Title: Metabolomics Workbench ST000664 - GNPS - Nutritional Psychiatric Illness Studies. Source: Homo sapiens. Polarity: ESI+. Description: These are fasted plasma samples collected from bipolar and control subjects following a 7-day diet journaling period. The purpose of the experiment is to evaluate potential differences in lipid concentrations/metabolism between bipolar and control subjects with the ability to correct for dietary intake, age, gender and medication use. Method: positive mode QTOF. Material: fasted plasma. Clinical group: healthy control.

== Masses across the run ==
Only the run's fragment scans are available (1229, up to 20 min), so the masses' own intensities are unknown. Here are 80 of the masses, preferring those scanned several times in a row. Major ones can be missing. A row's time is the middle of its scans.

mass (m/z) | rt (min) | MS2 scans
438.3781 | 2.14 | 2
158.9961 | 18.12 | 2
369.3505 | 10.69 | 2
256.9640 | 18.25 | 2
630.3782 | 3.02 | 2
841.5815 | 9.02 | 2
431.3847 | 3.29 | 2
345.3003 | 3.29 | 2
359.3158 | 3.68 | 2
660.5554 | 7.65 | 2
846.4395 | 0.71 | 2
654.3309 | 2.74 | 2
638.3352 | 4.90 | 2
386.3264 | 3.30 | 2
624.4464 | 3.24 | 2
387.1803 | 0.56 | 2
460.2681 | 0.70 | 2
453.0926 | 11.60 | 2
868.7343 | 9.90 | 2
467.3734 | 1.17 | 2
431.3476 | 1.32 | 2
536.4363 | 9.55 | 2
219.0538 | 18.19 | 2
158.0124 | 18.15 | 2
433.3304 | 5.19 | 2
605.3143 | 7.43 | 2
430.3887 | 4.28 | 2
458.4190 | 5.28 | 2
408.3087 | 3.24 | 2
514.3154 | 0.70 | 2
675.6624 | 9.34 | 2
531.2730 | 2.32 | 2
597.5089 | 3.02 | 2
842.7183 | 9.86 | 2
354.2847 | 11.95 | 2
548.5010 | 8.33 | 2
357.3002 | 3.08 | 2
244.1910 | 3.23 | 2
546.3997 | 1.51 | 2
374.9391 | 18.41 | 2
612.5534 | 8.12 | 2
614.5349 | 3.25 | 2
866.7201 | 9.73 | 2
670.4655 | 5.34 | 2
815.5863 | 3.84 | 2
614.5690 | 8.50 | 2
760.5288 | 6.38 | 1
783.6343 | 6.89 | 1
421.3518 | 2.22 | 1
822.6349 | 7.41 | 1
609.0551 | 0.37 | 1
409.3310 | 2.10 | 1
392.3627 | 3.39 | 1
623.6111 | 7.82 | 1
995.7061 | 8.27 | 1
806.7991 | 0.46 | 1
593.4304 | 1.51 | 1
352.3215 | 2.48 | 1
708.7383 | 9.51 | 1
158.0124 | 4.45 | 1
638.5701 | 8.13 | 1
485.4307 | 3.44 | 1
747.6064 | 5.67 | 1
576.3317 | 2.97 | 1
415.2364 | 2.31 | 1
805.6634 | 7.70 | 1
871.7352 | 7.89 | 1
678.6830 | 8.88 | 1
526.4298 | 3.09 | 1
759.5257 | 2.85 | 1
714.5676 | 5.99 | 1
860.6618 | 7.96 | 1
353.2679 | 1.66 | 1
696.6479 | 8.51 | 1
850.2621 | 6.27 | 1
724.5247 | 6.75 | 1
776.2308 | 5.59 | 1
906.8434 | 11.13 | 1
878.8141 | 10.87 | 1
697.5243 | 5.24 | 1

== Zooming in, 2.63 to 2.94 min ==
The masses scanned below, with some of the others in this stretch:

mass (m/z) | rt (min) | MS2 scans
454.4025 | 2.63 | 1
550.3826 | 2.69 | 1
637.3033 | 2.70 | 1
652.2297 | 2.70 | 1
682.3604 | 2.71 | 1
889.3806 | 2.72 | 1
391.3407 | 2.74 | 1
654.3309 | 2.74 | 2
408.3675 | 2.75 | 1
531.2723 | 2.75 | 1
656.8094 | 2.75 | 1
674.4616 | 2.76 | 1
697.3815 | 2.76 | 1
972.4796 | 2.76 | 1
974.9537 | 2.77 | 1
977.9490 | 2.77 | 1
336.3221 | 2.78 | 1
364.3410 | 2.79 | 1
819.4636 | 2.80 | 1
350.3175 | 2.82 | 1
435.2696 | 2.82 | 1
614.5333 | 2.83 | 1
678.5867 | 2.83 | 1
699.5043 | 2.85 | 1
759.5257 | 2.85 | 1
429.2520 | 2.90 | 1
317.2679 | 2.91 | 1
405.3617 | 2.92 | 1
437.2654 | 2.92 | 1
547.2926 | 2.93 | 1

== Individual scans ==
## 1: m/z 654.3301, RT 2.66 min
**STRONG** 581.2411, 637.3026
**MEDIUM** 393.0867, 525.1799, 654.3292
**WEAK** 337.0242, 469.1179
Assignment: Tentatively CC(C)(C)c1ccc(OP2(=O)OCC3(CO2)COP(=O)(Oc2ccc(C(C)(C)C)cc2C(C)(C)C)OC3)c(C(C)(C)C)c1 (C33H50O8P2, [M+NH4]+). (p = 0.63).
Peak assignments: 337.0242: C11H15O8P2+ | 393.0867: C15H23O8P2+ | 525.1799: C25H35O8P2+ | 581.2411: C29H43O8P2+ | 637.3026: C33H51O8P2+ | 654.3292: precursor
Chance of each structure for C33H50O8P2 [M+NH4]+: CC(C)(C)c1ccc(OP2(=O)OCC3(CO2)COP(=O)(Oc2ccc(C(C)(C)C)cc2C(C)(C)C)OC3)c(C(C)(C)C)c1, p=0.63 | something else, p=0.37

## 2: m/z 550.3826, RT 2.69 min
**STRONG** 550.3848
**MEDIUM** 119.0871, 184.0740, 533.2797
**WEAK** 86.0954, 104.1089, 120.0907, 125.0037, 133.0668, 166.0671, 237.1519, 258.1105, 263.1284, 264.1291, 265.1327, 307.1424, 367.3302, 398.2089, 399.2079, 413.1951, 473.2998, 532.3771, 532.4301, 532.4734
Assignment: The ion is C28H57NO7P+.

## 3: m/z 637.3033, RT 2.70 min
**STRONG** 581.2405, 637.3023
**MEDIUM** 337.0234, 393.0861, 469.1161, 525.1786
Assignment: Appears at about the same time as scan 1, and the two masses fit one molecule, C33H50O8P2, as [M+NH4]+ there and [M+H]+ here. So this ion is probably C33H51O8P2+.
Peak assignments: 393.0861: C15H23O8P2+ | 469.1161: C21H27O8P2+ | 525.1786: C25H35O8P2+ | 581.2405: C29H43O8P2+ | 637.3023: precursor

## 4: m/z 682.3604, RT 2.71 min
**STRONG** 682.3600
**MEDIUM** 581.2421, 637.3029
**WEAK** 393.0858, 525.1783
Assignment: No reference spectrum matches. Candidate ion formulas, none certain: C35H56NO10S+ 0.09.

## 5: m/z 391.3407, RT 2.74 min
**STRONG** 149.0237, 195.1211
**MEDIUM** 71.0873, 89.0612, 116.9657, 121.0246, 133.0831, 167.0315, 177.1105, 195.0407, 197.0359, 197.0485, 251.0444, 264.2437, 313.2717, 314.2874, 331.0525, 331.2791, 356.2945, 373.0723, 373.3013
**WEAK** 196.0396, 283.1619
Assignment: The ion is C22H47O5+. A better scan would help confirm this.

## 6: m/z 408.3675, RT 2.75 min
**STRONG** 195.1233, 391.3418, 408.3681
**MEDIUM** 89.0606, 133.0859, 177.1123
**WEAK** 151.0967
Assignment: Tentatively 2-[2-[2-(2-tetradecoxyethoxy)ethoxy]ethoxy]ethanol, CCCCCCCCCCCCCCOCCOCCOCCOCCO or a related isomer (C22H46O5, [M+NH4]+). (p = 0.51). Likely class: Organooxygen compounds.
Peak assignments: 195.1233: C8H19O5+ | 391.3418: C22H47O5+ | 408.3681: precursor

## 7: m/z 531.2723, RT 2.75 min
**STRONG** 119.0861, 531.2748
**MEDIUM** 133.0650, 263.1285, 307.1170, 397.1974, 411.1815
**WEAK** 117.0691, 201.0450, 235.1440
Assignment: Best ion formula, uncertain: C33H39O6+. This ion alone may not settle the call. (p = 0.74).
Peak assignments: 119.0861: C9H11+ | 133.0650: C9H9O+ | 263.1285: C15H19O4+ | 307.1170: C16H19O6+ | 397.1974: C31H25+ | 411.1815: C24H27O6+ | 531.2748: precursor

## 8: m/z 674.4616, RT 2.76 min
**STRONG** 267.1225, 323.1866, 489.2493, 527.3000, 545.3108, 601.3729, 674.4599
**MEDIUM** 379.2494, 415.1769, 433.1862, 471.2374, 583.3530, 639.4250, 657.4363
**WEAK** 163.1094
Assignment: [M+NH4]+ of C39H60O8, probably CC(C)(C)c1cc(CCC(=O)OCC(CO)(CO)COC(=O)CCc2cc(C(C)(C)C)c(O)c(C(C)(C)C)c2)cc(C(C)(C)C)c1O. (p = 0.71). Likely class: Benzene and substituted derivatives.
Peak assignments: 267.1225: C14H19O5+ | 323.1866: C18H27O5+ | 379.2494: C22H35O5+ | 433.1862: C23H29O8+ | 489.2493: C27H37O8+ | 545.3108: C31H45O8+ | 601.3729: C35H53O8+ | 639.4250: C39H59O7+ | 657.4363: C39H61O8+ | 674.4599: precursor
Chance of each structure for C39H60O8 [M+NH4]+: CC(C)(C)c1cc(CCC(=O)OCC(CO)(CO)COC(=O)CCc2cc(C(C)(C)C)c(O)c(C(C)(C)C)c2)cc(C(C)(C)C)c1O, p=0.71 | something else, p=0.29

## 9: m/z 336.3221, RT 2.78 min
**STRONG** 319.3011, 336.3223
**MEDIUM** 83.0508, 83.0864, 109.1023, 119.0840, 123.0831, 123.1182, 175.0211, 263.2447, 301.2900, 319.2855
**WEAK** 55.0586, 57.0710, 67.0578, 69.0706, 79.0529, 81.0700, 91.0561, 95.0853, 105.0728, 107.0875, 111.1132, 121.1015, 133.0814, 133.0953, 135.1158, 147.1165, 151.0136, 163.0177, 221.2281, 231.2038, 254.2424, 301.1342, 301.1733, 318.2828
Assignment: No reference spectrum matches. Candidate ion formulas, none certain: C22H42NO+ 0.36. Small ions: 123.1182 C9H15+, 121.1015 C9H13+, 109.1023 C8H13+, 95.0853 C7H11+, 83.0864 C6H11+, 81.0700 C6H9+, 69.0706 C5H9+, 57.0710 C4H9+.

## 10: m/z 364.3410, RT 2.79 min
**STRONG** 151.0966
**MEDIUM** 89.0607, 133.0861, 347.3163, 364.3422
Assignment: Likely 2-[2-(2-tetradecoxyethoxy)ethoxy]ethanol, CCCCCCCCCCCCCCOCCOCCOCCO or a close isomer (C20H42O4, [M+NH4]+). (p = 0.72). Likely class: Organooxygen compounds.
Peak assignments: 151.0966: C6H15O4+ | 347.3163: C20H43O4+ | 364.3422: precursor

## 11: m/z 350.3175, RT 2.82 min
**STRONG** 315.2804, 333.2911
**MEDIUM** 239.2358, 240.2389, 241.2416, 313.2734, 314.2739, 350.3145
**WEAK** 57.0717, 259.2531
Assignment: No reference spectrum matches. Candidate ion formulas, none certain: C21H40N3O+ 0.68. Top candidate: [M+H]+ of C21H39N3O. Assuming C21H40N3O+: fragments: 333.2911 C21H37N2O+, 315.2804 C21H35N2+.

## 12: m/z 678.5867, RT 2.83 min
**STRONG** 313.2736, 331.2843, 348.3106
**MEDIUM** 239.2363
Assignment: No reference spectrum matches. Candidate ion formulas, none certain: C38H80NO8+ 0.50. Assuming C38H80NO8+: assigned product ions: 348.3106 C19H42NO4+, 331.2843 C19H39O4+, 313.2736 C19H37O3+, 239.2363 C16H31O+.

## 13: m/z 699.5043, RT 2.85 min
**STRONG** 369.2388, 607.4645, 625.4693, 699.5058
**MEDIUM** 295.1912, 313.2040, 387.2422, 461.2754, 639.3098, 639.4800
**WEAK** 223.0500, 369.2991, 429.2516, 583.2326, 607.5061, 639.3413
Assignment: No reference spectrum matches. Candidate ion formulas, none certain: C38H72N2O7P+ 0.11.

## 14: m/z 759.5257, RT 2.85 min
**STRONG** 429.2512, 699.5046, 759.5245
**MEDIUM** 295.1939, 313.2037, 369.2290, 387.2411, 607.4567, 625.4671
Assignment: Tentatively the lipid PC 32:4;O (C40H72NO9P, [M+NH4]+). A better scan would help confirm this. (p = 0.69).
Peak assignments: 699.5046: C38H72N2O7P+ | 759.5245: precursor

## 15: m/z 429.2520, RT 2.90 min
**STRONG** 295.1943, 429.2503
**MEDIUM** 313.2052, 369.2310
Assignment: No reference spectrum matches. Candidate ion formulas, none certain: C19H43O6P2+ 0.24.

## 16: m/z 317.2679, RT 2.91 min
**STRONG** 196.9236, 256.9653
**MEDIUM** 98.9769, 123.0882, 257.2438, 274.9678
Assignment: The ion is C18H37O4+. A better scan would help confirm this. Some main peaks are unassigned, so the spectrum may be mixed.

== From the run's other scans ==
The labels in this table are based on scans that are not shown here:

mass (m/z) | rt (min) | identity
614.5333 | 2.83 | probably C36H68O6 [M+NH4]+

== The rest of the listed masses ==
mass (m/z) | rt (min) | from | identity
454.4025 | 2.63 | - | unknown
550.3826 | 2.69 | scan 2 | probably C28H57NO7P+
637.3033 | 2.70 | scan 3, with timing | probably [M+H]+ of the molecule that gives 654.3309 (C33H50O8P2), usually a lab contaminant
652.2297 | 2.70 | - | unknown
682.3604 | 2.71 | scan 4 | unknown
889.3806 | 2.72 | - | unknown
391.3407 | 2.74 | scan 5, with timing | probably [M+H]+ of the molecule that gives 408.3675 (C22H46O5), usually a lab contaminant
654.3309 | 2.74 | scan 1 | tentatively CC(C)(C)c1ccc(OP2(=O)OCC3(CO2)COP(=O)(Oc2ccc(C(C)(C)C)cc2C(C)(C)C)OC3)c(C(C)(C)C)c1, C33H50O8P2 [M+NH4]+, usually a lab contaminant
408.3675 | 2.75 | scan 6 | tentatively 2-[2-[2-(2-tetradecoxyethoxy)ethoxy]ethoxy]ethanol or an isomer, C22H46O5 [M+NH4]+, usually a lab contaminant
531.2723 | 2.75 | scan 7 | tentatively C33H39O6+
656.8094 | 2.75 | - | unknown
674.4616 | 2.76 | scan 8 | likely CC(C)(C)c1cc(CCC(=O)OCC(CO)(CO)COC(=O)CCc2cc(C(C)(C)C)c(O)c(C(C)(C)C)c2)cc(C(C)(C)C)c1O, C39H60O8 [M+NH4]+, usually a lab contaminant
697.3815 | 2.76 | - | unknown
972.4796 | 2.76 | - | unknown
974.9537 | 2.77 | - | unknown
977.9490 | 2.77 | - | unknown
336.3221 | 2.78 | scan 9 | unknown
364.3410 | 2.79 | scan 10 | likely 2-[2-(2-tetradecoxyethoxy)ethoxy]ethanol or an isomer, C20H42O4 [M+NH4]+, usually a lab contaminant
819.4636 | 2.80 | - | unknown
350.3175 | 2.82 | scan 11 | unknown
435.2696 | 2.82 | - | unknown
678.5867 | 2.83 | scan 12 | unknown
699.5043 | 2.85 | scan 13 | unknown
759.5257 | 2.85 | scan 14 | tentatively PC 32:4;O, C40H72NO9P [M+NH4]+
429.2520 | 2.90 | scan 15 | unknown
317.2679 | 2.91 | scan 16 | probably C18H37O4+ (the spectrum may be mixed)
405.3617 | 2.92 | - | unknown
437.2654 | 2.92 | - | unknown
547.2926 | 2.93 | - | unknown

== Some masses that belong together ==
- At 2.74 min, 2 masses probably come from one molecule, tentatively CC(C)(C)c1ccc(OP2(=O)OCC3(CO2)COP(=O)(Oc2ccc(C(C)(C)C)cc2C(C)(C)C)OC3)c(C(C)(C)C)c1 (C33H50O8P2), usually a lab contaminant: 654.3309 [M+NH4]+ and 637.3033 [M+H]+.
- At 2.75 min, 2 masses probably come from one molecule, tentatively 2-[2-[2-(2-tetradecoxyethoxy)ethoxy]ethoxy]ethanol or an isomer (C22H46O5), usually a lab contaminant: 408.3675 [M+NH4]+ and 391.3407 [M+H]+.